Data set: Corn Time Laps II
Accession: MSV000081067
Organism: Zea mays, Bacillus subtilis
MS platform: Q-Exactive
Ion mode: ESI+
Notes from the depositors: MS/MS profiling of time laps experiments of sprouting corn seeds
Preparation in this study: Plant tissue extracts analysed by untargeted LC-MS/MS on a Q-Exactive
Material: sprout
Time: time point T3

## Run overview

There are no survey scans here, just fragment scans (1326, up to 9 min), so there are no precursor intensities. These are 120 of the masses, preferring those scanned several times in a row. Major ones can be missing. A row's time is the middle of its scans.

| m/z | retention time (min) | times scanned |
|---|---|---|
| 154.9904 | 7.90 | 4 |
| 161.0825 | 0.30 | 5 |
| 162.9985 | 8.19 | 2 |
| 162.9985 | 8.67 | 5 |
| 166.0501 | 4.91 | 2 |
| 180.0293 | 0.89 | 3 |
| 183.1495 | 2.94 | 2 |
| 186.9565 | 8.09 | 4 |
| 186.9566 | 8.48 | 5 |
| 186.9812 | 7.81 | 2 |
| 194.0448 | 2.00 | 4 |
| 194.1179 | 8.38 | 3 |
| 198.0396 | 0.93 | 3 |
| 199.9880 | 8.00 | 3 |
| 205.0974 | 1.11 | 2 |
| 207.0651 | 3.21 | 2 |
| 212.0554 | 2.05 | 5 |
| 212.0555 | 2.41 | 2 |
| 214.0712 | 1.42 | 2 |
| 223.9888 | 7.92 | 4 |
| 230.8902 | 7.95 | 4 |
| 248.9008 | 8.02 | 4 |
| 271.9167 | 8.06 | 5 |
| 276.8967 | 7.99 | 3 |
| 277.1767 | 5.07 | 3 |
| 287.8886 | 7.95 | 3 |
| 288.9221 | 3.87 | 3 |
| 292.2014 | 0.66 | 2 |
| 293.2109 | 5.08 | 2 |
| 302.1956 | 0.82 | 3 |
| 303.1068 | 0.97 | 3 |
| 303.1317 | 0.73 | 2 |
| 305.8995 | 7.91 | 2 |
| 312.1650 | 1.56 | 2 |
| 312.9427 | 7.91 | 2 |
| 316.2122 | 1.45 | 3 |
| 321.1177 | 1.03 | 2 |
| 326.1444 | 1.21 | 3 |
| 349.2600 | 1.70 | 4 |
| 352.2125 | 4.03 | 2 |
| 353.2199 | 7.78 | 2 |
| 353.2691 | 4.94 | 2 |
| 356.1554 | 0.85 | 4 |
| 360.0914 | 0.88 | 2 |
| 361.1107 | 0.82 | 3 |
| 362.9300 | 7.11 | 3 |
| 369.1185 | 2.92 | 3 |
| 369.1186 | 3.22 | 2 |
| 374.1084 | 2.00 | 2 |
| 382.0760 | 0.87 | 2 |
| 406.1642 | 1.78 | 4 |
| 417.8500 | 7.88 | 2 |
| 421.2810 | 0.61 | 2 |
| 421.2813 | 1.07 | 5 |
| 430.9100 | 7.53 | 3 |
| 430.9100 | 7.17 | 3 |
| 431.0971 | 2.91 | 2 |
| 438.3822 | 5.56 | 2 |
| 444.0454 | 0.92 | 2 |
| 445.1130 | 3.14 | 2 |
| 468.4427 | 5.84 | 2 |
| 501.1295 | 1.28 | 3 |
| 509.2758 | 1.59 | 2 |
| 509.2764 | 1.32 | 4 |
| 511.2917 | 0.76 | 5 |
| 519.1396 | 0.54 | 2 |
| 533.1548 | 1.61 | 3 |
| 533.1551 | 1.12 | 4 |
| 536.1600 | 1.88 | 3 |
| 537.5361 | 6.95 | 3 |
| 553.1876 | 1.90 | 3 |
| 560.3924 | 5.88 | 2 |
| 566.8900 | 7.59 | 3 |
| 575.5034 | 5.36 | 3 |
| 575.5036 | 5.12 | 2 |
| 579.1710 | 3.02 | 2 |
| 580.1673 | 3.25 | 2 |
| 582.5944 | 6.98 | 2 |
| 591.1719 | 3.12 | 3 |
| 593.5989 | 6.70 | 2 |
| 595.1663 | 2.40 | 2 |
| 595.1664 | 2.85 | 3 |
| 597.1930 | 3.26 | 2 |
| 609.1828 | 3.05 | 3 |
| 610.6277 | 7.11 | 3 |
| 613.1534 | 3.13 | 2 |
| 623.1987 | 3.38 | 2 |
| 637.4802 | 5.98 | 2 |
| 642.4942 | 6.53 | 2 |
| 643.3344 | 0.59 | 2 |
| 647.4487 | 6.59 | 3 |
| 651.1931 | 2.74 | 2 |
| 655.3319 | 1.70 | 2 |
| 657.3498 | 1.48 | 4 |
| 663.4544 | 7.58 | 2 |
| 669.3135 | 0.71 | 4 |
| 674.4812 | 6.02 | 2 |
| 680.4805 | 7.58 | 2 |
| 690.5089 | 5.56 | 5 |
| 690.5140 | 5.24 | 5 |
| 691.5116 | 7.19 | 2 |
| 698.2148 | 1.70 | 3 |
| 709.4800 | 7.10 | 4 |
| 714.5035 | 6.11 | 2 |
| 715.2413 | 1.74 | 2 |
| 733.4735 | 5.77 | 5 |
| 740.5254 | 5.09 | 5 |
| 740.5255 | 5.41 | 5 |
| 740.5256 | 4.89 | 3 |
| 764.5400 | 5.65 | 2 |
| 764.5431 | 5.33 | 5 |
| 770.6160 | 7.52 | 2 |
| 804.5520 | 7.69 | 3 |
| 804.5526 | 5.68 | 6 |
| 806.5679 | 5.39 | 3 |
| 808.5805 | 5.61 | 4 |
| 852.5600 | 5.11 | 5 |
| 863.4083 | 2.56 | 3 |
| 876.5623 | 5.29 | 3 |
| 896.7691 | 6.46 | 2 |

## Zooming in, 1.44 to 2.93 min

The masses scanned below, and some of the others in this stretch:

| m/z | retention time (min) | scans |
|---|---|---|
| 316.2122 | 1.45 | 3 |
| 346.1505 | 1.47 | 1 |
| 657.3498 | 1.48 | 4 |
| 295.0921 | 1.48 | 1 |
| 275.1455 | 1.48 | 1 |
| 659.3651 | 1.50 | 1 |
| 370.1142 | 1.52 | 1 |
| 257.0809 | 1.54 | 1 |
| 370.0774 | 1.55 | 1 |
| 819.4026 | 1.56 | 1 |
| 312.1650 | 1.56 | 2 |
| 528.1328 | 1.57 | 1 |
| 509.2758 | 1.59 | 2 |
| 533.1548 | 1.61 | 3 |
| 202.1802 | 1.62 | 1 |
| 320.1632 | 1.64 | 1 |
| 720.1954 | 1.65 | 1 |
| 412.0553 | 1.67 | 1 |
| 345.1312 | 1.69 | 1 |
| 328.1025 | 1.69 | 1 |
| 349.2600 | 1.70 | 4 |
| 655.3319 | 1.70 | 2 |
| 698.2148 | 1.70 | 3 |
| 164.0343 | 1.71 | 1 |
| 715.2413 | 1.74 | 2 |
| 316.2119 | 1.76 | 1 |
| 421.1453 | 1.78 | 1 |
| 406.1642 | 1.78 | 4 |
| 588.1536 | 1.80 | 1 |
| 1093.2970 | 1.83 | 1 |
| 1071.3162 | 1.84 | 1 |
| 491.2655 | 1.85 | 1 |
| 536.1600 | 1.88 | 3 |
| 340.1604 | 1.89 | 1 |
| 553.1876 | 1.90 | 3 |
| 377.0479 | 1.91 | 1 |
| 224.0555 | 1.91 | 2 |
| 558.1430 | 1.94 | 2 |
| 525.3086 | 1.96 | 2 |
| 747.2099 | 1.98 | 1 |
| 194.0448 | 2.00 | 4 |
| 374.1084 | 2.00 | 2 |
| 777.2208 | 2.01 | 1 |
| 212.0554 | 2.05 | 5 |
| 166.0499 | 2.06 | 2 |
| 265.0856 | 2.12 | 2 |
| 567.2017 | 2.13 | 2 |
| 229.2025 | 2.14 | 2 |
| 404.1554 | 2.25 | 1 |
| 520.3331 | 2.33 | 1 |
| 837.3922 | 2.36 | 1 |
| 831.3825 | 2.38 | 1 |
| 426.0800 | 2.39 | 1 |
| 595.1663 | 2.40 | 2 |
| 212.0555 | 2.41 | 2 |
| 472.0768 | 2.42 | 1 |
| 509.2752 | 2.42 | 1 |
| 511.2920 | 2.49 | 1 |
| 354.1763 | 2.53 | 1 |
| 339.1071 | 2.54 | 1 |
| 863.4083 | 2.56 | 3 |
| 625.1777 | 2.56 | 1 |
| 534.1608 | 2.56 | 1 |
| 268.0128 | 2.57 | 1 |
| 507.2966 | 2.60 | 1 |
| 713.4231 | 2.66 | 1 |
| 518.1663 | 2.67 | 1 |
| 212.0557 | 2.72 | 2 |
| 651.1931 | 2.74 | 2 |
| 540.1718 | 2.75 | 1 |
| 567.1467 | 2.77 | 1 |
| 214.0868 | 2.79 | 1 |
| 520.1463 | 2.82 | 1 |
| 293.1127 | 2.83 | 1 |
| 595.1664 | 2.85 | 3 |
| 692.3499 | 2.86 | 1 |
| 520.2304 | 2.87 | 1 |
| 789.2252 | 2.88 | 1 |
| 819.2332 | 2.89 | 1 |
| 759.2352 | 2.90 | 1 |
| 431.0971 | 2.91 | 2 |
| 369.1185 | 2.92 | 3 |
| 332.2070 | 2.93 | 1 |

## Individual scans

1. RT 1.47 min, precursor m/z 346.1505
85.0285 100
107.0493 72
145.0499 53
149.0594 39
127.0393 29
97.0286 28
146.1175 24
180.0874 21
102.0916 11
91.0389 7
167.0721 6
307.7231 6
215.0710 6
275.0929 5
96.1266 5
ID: Composition C15H24NO8+; not identified further. Likely class: Organooxygen compounds.
Peak assignments: 215.0710: C13H11O3+; 180.0874: C6H14NO5+; 149.0594: C9H9O2+; 145.0499: C6H9O4+; 127.0393: C6H7O3+; 107.0493: C7H7O+; 97.0286: C5H5O2+; 91.0389: C3H7O3+; 85.0285: C4H5O2+

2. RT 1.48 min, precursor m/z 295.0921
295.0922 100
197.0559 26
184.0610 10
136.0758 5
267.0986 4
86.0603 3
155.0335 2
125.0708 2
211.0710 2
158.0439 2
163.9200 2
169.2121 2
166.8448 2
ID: Composition C13H15N2O6+; not identified further. This scan alone may not settle the call.
Peak assignments: 295.0922: C13H15N2O6+ precursor; 267.0986: C12H15N2O5+; 211.0710: C9H11N2O4+; 197.0559: C8H9N2O4+; 184.0610: C8H10NO4+; 155.0335: C7H7O4+; 136.0758: C8H10NO+; 125.0708: C6H9N2O+; 86.0603: C4H8NO+

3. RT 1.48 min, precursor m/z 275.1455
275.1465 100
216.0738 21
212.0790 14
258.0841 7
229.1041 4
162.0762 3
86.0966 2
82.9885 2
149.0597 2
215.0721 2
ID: Precursor loses C2H6O to 229.1041. No confident formula. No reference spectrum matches.

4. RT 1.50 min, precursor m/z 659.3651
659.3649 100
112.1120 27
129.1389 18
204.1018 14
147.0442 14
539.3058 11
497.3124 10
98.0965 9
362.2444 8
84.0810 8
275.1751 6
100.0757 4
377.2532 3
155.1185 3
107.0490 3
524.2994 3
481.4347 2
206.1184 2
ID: Ion C34H51N4O9+, likely [M+H]+ of C34H50N4O9; structure open.
Peak assignments: 659.3649: C34H51N4O9+ precursor; 539.3058: C26H43N4O8+; 497.3124: C28H41N4O4+; 377.2532: C19H37O7+; 362.2444: C20H32N3O3+; 275.1751: C16H23N2O2+; 206.1184: C12H16NO2+; 204.1018: C12H14NO2+; 155.1185: C8H15N2O+; 147.0442: C9H7O2+; 129.1389: C7H17N2+; 112.1120: C7H14N+; 107.0490: C7H7O+; 100.0757: C5H10NO+; 98.0965: C6H12N+; 84.0810: C5H10N+

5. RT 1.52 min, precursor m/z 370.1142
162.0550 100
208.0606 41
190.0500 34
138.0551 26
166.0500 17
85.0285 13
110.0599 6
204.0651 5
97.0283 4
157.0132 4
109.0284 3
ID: Ion C16H20NO9+, likely [M+H]+ of C16H19NO9; structure open.
Peak assignments: 208.0606: C10H10NO4+; 204.0651: C11H10NO3+; 190.0500: C10H8NO3+; 166.0500: C8H8NO3+; 162.0550: C9H8NO2+; 138.0551: C7H8NO2+; 110.0599: C6H8NO+; 97.0283: C5H5O2+; 85.0285: C4H5O2+

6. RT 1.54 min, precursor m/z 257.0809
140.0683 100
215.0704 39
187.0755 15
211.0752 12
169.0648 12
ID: Ion C15H13O4+, likely [M+H]+ of C15H12O4; structure open. Some main peaks are unassigned, so the spectrum may be mixed.

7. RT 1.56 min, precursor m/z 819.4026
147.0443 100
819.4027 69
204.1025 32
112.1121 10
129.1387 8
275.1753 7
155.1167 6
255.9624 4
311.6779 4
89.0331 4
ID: Fragments with one fitting formula: 129.1387 C7H17N2+, 112.1121 C7H14N+. No confident formula. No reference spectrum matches.

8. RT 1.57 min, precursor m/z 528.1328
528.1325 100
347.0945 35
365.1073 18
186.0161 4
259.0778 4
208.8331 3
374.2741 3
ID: Ion C20H27NNaO14+, likely [M+Na]+ of C20H27NO14; structure open.
Candidates for C20H27NO14 [M+Na]+, with the chance of each: 0.23 DIBOA + O-Hex-Hex, O=C1C(OC2OC(CO)C(OC3OC(CO)C(O)C(O)C3O)C(O)C2O)Oc2ccccc2N1O; 0.14 O=C1C(OC2OC(COC3OC(CO)C(O)C(O)C3O)C(O)C(O)C2O)Oc2ccccc2N1O (in silico); 0.63 other
Peak assignments: 528.1325: C20H27NNaO14+ precursor; 365.1073: C14H21O11+; 347.0945: C12H20NaO10+; 186.0161: C8H5NNaO3+

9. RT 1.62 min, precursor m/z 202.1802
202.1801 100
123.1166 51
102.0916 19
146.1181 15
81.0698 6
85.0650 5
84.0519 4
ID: Likely 4-Hydroxy-1-(2-hydroxyethyl)-2,2,6,6-tetramethylpiperidine, CC1(C)CC(O)CC(C)(C)N1CCO (C11H23NO2, [M+H]+).
Candidates for C11H23NO2 [M+H]+, with the chance of each: 0.80 4-Hydroxy-1-(2-hydroxyethyl)-2,2,6,6-tetramethylpiperidine, CC1(C)CC(O)CC(C)(C)N1CCO; 0.05 1-(1-hydroxyethyl)-2,2,6,6-tetramethylpiperidin-4-ol, CC(O)N1C(C)(C)CC(O)CC1(C)C; 0.15 other
Peak assignments: 202.1801: C11H24NO2+ precursor; 146.1181: C7H16NO2+; 123.1166: C9H15+; 102.0916: C5H12NO+; 85.0650: C5H9O+; 81.0698: C6H9+

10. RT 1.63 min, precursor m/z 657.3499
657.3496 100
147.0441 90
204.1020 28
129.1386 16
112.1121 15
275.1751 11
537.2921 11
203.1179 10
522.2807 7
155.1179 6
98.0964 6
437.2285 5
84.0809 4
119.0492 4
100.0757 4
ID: Ion formula probably C34H49N4O9+.
Candidates for C34H48N4O9 [M+H]+, with the chance of each: 0.11 O=C1CC(c2ccc(O)cc2)NCCCNCCCCN(C(=O)C=Cc2ccc(OC3OC(CO)C(O)C(O)C3O)cc2)CCCN1 (in silico); 0.03 O=C1CC(c2ccc(OC3OC(CO)C(O)C(O)C3O)cc2)NCCCNCCCCN(C(=O)C=Cc2ccc(O)cc2)CCCN1 (in silico); 0.86 other
Peak assignments: 657.3496: C34H49N4O9+ precursor; 537.2921: C26H41N4O8+; 522.2807: C26H40N3O8+; 437.2285: C22H33N2O7+; 275.1751: C16H23N2O2+; 204.1020: C12H14NO2+; 203.1179: C12H15N2O+; 155.1179: C8H15N2O+; 147.0441: C9H7O2+; 129.1386: C7H17N2+; 119.0492: C8H7O+; 112.1121: C7H14N+; 100.0757: C5H10NO+; 98.0964: C6H12N+; 84.0809: C5H10N+

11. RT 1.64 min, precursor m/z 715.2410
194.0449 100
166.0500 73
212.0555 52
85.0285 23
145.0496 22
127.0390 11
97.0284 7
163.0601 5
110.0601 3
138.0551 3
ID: [M+NH4]+ of C27H39NO20; a weak lead is HMBOA dihexose, COc1ccc2c(c1)OC(OC1OC(CO)C(O)C(OC3OC(CO)C(OC4OC(CO)C(O)C(O)C4O)C(O)C3O)C1O)C(=O)N2O or something close to it. Likely class: Benzoxazines.
Candidates for C27H39NO20 [M+NH4]+, with the chance of each: 0.23 HMBOA dihexose, COc1ccc2c(c1)OC(OC1OC(CO)C(O)C(OC3OC(CO)C(OC4OC(CO)C(O)C(O)C4O)C(O)C3O)C1O)C(=O)N2O; 0.77 other
Peak assignments: 212.0555: C9H10NO5+; 194.0449: C9H8NO4+; 166.0500: C8H8NO3+; 163.0601: C6H11O5+; 145.0496: C6H9O4+; 127.0390: C6H7O3+; 97.0284: C5H5O2+; 85.0285: C4H5O2+

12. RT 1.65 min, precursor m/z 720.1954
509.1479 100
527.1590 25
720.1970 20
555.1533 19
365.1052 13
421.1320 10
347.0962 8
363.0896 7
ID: [M+Na]+ of C27H39NO20; a weak lead is HMBOA dihexose, COc1ccc2c(c1)OC(OC1OC(CO)C(O)C(OC3OC(CO)C(OC4OC(CO)C(O)C(O)C4O)C(O)C3O)C1O)C(=O)N2O or something close to it.
Peak assignments: 720.1970: C27H39NNaO20+ precursor; 555.1533: C19H32NaO17+; 509.1479: C18H30NaO15+; 421.1320: C15H26NaO12+; 365.1052: C12H22NaO11+; 363.0896: C12H20NaO11+

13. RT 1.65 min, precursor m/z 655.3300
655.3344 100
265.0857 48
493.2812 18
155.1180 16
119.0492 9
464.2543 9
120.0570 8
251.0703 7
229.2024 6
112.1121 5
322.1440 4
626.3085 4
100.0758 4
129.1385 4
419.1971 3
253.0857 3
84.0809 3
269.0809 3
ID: Fragments with one fitting formula: 155.1180 C8H15N2O+, 129.1385 C7H17N2+, 112.1121 C7H14N+, 100.0758 C5H10NO+, 84.0809 C5H10N+. Ranked ion formulas (unconfirmed): C29H47N6O11+ 0.12. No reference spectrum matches.

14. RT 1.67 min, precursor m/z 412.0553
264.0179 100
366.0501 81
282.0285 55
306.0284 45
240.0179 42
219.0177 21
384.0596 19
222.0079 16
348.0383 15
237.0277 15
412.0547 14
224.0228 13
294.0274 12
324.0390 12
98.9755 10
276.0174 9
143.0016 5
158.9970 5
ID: Likely metal adduct ion.

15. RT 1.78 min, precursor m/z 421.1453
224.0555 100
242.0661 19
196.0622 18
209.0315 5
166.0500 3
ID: Ion C16H25N2O11+, likely [M+NH4]+ of C16H21NO11; structure open.
Peak assignments: 242.0661: C10H12NO6+; 224.0555: C10H10NO5+

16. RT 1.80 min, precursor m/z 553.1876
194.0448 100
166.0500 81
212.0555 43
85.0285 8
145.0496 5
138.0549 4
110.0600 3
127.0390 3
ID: [M+NH4]+ of C21H29NO15; a weak lead is DIBOA dihexose, COc1ccc2c(c1)OC(OC1OC(CO)C(O)C(OC3OC(CO)C(O)C(O)C3O)C1O)C(=O)N2O or something close to it. Likely class: Benzoxazines.
Candidates for C21H29NO15 [M+NH4]+, with the chance of each: 0.26 DIBOA dihexose, COc1ccc2c(c1)OC(OC1OC(CO)C(O)C(OC3OC(CO)C(O)C(O)C3O)C1O)C(=O)N2O; 0.13 COc1ccc2c(c1)OC(OC1OC(CO)C(O)C(O)C1O)C(=O)N2OC1OC(CO)C(O)C(O)C1O; 0.05 COc1ccc2c(c1)OC(OC1OC(COC3OC(CO)C(O)C(O)C3O)C(O)C(O)C1O)C(=O)N2O (in silico); 0.03 COc1ccc2c(c1)OC(OC1OC(CO)C(OC3OC(CO)C(O)C(O)C3O)C(O)C1O)C(=O)N2O (in silico); 0.03 DIMBOA + O-Hex-Hex, COc1ccc2c(c1)OC(OC1OC(CO)C(O)C(O)C1OC1OC(CO)C(O)C(O)C1O)C(=O)N2O (in silico); 0.50 other
Peak assignments: 212.0555: C9H10NO5+; 194.0448: C9H8NO4+; 166.0500: C8H8NO3+; 145.0496: C6H9O4+; 85.0285: C4H5O2+

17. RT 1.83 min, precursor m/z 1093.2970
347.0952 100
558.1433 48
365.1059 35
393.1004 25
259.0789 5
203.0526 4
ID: Elutes with scan 16, and the two masses fit one molecule, C21H29NO15, as [M+NH4]+ there and [2M+Na]+ here. That would make the ion C42H58N2NaO30+.
Candidates for C21H29NO15 [2M+Na]+, with the chance of each: 0.07 COc1ccc2c(c1)OC(OC1OC(COC3OC(CO)C(O)C(O)C3O)C(O)C(O)C1O)C(=O)N2O (in silico); 0.07 COc1ccc2c(c1)OC(OC1OC(CO)C(OC3OC(CO)C(O)C(O)C3O)C(O)C1O)C(=O)N2O (in silico); 0.86 other
Peak assignments: 347.0952: C12H20NaO10+; 259.0789: C9H16NaO7+

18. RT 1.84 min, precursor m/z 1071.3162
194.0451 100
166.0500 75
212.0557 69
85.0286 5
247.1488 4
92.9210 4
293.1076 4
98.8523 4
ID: Appears at about the same time as scan 16, and together they fit one molecule, C21H29NO15, as [M+NH4]+ there and [2M+H]+ here. The ion is then C42H59N2O30+.
Peak assignments: 247.1488: C19H19+; 212.0557: C9H10NO5+; 194.0451: C9H8NO4+; 166.0500: C8H8NO3+; 85.0286: C4H5O2+

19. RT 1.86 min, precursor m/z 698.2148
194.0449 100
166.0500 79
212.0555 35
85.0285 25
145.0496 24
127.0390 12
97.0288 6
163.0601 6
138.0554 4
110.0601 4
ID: This mass peaks at the same time as that of scan 11, and the two masses fit one molecule, C27H39NO20, as [M+NH4]+ there and [M+H]+ here. So this ion is probably C27H40NO20+.
Peak assignments: 212.0555: C9H10NO5+; 194.0449: C9H8NO4+; 166.0500: C8H8NO3+; 163.0601: C6H11O5+; 145.0496: C6H9O4+; 127.0390: C6H7O3+; 97.0288: C5H5O2+; 85.0285: C4H5O2+

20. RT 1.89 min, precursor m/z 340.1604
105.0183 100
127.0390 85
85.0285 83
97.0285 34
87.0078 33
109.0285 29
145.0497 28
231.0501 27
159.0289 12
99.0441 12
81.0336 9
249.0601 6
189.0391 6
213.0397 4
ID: Ion C13H26NO9+, likely [M+NH4]+ of C13H22O9; structure open.
Candidates for C13H22O9 [M+NH4]+, with the chance of each: 0.11 CCCCOC1OC(COC(=O)CC(=O)O)C(O)C(O)C1O (in silico); 0.03 CC(C)COC1OC(COC(=O)CC(=O)O)C(O)C(O)C1O (in silico); 0.86 other
Peak assignments: 159.0289: C6H7O5+; 145.0497: C6H9O4+; 127.0390: C6H7O3+; 109.0285: C6H5O2+; 105.0183: C3H5O4+; 99.0441: C5H7O2+; 97.0285: C5H5O2+; 87.0078: C3H3O3+; 85.0285: C4H5O2+; 81.0336: C5H5O+

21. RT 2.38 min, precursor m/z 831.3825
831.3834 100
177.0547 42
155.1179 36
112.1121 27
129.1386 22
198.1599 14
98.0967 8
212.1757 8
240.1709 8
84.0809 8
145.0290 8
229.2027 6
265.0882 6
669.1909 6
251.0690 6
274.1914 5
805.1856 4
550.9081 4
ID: Fragments with one fitting formula: 155.1179 C8H15N2O+, 129.1386 C7H17N2+, 112.1121 C7H14N+, 98.0967 C6H12N+, 84.0809 C5H10N+. Possible markers: 84.0809 (lysine or pipecolate immonium). No confident formula. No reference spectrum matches.

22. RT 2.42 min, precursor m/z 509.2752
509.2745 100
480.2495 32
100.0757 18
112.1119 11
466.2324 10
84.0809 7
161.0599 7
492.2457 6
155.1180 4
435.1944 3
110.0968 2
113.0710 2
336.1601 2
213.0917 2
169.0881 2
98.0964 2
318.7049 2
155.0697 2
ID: Fragments with one fitting formula: 155.1180 C8H15N2O+, 113.0710 C5H9N2O+, 112.1119 C7H14N+, 110.0968 C7H12N+, 100.0757 C5H10NO+, 98.0964 C6H12N+, 84.0809 C5H10N+. Possible markers: 84.0809 (lysine or pipecolate immonium). Ranked ion formulas (unconfirmed): C28H37N4O5+ 0.38. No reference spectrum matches.

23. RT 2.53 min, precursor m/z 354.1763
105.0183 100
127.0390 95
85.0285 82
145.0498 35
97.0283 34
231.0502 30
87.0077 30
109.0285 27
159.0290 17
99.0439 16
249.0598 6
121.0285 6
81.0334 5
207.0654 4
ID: Ion C14H28NO9+, likely [M+NH4]+ of C14H24O9; structure open. Likely class: Fatty Acyls.
Candidates for C14H24O9 [M+NH4]+, with the chance of each: 0.07 CC(C)CCOC1OC(COC(=O)CC(=O)O)C(O)C(O)C1O (in silico); 0.05 CCCCCOC1OC(COC(=O)CC(=O)O)C(O)C(O)C1O (in silico); 0.88 other
Peak assignments: 159.0290: C6H7O5+; 145.0498: C6H9O4+; 127.0390: C6H7O3+; 121.0285: C7H5O2+; 109.0285: C6H5O2+; 105.0183: C3H5O4+; 99.0439: C5H7O2+; 97.0283: C5H5O2+; 87.0077: C3H3O3+; 85.0285: C4H5O2+; 81.0334: C5H5O+

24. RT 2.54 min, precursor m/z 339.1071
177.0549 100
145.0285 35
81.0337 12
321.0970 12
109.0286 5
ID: Composition C16H19O8+; not identified further. Likely class: Cinnamic acids and derivatives.
Peak assignments: 321.0970: C16H17O7+; 177.0549: C10H9O3+; 145.0285: C9H5O2+; 109.0286: C6H5O2+; 81.0337: C5H5O+

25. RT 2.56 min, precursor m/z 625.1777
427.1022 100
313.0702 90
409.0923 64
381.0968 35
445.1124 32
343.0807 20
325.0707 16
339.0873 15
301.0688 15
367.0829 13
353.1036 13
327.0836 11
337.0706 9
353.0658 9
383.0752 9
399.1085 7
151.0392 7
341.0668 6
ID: Composition C28H33O16+; not identified further. Likely class: Flavonoids.
Peak assignments: 445.1124: C22H21O10+; 427.1022: C22H19O9+; 399.1085: C21H19O8+; 383.0752: C20H15O8+; 381.0968: C21H17O7+; 367.0829: C20H15O7+; 353.1036: C20H17O6+; 353.0658: C19H13O7+; 343.0807: C18H15O7+; 341.0668: C18H13O7+; 339.0873: C19H15O6+; 337.0706: C19H13O6+; 325.0707: C18H13O6+; 313.0702: C17H13O6+; 151.0392: C8H7O3+

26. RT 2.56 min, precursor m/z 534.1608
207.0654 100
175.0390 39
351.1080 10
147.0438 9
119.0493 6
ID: Composition C25H28NO12+; not identified further.
Peak assignments: 351.1080: C17H19O8+; 207.0654: C11H11O4+; 175.0390: C10H7O3+; 147.0438: C9H7O2+; 119.0493: C8H7O+

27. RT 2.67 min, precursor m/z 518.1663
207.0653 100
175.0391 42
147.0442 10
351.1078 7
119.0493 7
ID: Composition C25H28NO11+; not identified further. Likely class: Organooxygen compounds.
Peak assignments: 351.1078: C17H19O8+; 207.0653: C11H11O4+; 175.0391: C10H7O3+; 147.0442: C9H7O2+; 119.0493: C8H7O+

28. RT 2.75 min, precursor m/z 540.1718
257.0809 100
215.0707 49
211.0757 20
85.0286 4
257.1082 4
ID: Ion C24H30NO13+, likely [M+NH4]+ of C24H26O13; structure open.
Peak assignments: 257.0809: C15H13O4+; 215.0707: C13H11O3+; 211.0757: C14H11O2+

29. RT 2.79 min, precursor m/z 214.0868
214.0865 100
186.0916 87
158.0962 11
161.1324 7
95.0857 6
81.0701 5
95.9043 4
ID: Ion formula probably C13H12NO2+.
Peak assignments: 214.0865: C13H12NO2+ precursor; 186.0916: C12H12NO+; 158.0962: C11H12N+

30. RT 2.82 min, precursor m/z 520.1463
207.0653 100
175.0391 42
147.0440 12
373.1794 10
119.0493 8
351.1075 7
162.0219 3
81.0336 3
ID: Composition C24H26NO12+; not identified further.
Peak assignments: 351.1075: C17H19O8+; 207.0653: C11H11O4+; 175.0391: C10H7O3+; 147.0440: C9H7O2+; 119.0493: C8H7O+

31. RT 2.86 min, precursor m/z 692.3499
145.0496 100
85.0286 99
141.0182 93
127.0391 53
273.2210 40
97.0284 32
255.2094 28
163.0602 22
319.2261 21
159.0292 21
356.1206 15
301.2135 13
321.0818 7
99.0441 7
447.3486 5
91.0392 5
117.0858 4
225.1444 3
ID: Ion C32H54NO15+, likely [M+NH4]+ of C32H50O15; structure open.
Peak assignments: 447.3486: C28H47O4+; 356.1206: C27H16O+•; 321.0818: C12H17O10+; 319.2261: C20H31O3+; 273.2210: C19H29O+; 163.0602: C6H11O5+; 159.0292: C6H7O5+; 145.0496: C6H9O4+; 141.0182: C6H5O4+; 127.0391: C6H7O3+; 99.0441: C5H7O2+; 97.0284: C5H5O2+; 91.0392: C3H7O3+; 85.0286: C4H5O2+

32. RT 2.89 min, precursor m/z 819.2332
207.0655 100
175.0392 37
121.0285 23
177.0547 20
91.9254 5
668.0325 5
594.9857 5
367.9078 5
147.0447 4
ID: Ion formula probably C38H43O20+. Another ion of the same compound would help confirm this.
Peak assignments: 207.0655: C11H11O4+; 177.0547: C10H9O3+; 175.0392: C10H7O3+; 147.0447: C9H7O2+; 121.0285: C7H5O2+

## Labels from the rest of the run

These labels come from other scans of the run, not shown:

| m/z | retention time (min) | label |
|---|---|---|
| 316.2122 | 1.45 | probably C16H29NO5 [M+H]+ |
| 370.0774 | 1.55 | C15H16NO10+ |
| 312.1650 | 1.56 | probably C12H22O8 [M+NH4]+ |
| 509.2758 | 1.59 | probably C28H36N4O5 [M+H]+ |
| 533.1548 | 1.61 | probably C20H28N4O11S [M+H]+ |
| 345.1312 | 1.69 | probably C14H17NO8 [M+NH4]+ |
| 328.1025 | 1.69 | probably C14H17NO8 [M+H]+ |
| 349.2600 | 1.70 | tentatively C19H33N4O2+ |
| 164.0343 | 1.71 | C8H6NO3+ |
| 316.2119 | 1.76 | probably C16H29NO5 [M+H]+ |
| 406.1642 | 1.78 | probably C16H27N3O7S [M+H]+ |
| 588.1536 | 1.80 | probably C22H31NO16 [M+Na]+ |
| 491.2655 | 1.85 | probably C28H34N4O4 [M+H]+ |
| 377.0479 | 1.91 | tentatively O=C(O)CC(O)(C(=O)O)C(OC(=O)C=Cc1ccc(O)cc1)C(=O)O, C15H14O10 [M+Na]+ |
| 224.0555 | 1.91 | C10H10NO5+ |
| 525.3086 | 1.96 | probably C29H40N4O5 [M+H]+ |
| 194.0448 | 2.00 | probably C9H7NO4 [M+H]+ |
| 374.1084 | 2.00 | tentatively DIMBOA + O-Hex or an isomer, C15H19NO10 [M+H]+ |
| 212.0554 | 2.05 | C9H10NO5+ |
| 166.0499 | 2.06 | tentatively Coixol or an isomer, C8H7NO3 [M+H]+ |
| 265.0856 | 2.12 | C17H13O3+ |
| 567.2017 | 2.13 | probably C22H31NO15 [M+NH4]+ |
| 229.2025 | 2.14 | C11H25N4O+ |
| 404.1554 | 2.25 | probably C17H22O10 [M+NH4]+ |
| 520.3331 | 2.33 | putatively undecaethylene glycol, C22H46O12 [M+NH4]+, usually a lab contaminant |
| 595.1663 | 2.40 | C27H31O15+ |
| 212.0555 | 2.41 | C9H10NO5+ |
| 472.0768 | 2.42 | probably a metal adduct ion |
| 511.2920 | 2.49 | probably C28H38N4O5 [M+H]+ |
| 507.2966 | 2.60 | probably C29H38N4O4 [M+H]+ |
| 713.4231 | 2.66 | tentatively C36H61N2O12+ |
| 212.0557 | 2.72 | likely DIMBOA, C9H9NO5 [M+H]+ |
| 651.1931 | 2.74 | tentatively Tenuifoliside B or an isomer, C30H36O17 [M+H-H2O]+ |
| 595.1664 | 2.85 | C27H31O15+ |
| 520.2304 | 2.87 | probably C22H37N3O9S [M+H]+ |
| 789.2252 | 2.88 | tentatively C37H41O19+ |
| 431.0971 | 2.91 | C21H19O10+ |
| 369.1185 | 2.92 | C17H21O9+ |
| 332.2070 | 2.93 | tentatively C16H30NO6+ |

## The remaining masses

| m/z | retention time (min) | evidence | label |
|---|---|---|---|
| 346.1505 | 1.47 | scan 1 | C15H24NO8+ |
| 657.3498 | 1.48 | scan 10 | tentatively C34H49N4O9+ |
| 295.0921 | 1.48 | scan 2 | probably C13H15N2O6+ |
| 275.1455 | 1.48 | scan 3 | unknown |
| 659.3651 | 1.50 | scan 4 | probably C34H50N4O9 [M+H]+ |
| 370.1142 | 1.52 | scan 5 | probably C16H19NO9 [M+H]+ |
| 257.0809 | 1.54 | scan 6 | probably C15H12O4 [M+H]+ (the spectrum may be mixed) |
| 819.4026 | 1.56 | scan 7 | unknown |
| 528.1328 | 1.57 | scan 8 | probably C20H27NO14 [M+Na]+ |
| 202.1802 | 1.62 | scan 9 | likely 4-Hydroxy-1-(2-hydroxyethyl)-2,2,6,6-tetramethylpiperidine, C11H23NO2 [M+H]+, usually a lab contaminant |
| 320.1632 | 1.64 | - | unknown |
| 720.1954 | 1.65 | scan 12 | tentatively HMBOA dihexose or an isomer, C27H39NO20 [M+Na]+ |
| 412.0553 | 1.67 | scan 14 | probably a metal adduct ion |
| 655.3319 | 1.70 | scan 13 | unknown |
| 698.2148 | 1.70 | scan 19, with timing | probably [M+H]+ of the molecule that gives 715.2413 (tentatively HMBOA dihexose or an isomer) |
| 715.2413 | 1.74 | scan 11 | tentatively HMBOA dihexose or an isomer, C27H39NO20 [M+NH4]+ |
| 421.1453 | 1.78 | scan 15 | probably C16H21NO11 [M+NH4]+ |
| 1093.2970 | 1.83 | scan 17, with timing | probably [2M+Na]+ of the molecule that gives 553.1876 (tentatively DIBOA dihexose or an isomer) |
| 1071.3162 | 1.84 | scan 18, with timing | probably [2M+H]+ of the molecule that gives 553.1876 (tentatively DIBOA dihexose or an isomer) |
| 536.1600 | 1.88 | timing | probably [M+H]+ of the molecule that gives 553.1876 (tentatively DIBOA dihexose or an isomer) |
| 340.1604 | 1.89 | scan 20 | probably C13H22O9 [M+NH4]+ |
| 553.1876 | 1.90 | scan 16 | tentatively DIBOA dihexose or an isomer, C21H29NO15 [M+NH4]+ |
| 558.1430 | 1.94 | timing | probably [M+Na]+ of the molecule that gives 553.1876 (tentatively DIBOA dihexose or an isomer) |
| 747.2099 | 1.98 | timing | probably [2M+H]+ of the molecule that gives 374.1084 (tentatively DIMBOA + O-Hex or an isomer) |
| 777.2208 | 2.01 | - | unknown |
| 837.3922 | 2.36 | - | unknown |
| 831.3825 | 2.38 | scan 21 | unknown |
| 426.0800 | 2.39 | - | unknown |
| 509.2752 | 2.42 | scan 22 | unknown |
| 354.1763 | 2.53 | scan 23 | probably C14H24O9 [M+NH4]+ |
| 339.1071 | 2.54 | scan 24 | C16H19O8+ |
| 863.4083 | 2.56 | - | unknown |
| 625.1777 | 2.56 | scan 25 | C28H33O16+ |
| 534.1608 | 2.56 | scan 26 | C25H28NO12+ |
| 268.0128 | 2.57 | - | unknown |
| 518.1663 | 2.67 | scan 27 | C25H28NO11+ |
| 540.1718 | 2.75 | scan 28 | probably C24H26O13 [M+NH4]+ |
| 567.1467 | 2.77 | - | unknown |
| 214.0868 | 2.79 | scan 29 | tentatively C13H12NO2+ |
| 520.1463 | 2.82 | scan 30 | C24H26NO12+ |
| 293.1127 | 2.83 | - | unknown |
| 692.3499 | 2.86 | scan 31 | probably C32H50O15 [M+NH4]+ |
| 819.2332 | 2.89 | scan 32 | tentatively C38H43O20+ |
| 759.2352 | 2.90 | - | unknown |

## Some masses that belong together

- At 1.74 min, 2 masses probably come from one molecule, tentatively HMBOA dihexose or an isomer (C27H39NO20): 715.2413 [M+NH4]+ and 698.2148 [M+H]+.
- At 1.90 min, 5 masses probably come from one molecule, tentatively DIBOA dihexose or an isomer (C21H29NO15): 553.1876 [M+NH4]+, 536.1600 [M+H]+, 558.1430 [M+Na]+, 1071.3162 [2M+H]+ and 1093.2970 [2M+Na]+.
- At 2.00 min, 2 masses probably come from one molecule, tentatively DIMBOA + O-Hex or an isomer (C15H19NO10): 374.1084 [M+H]+ and 747.2099 [2M+H]+.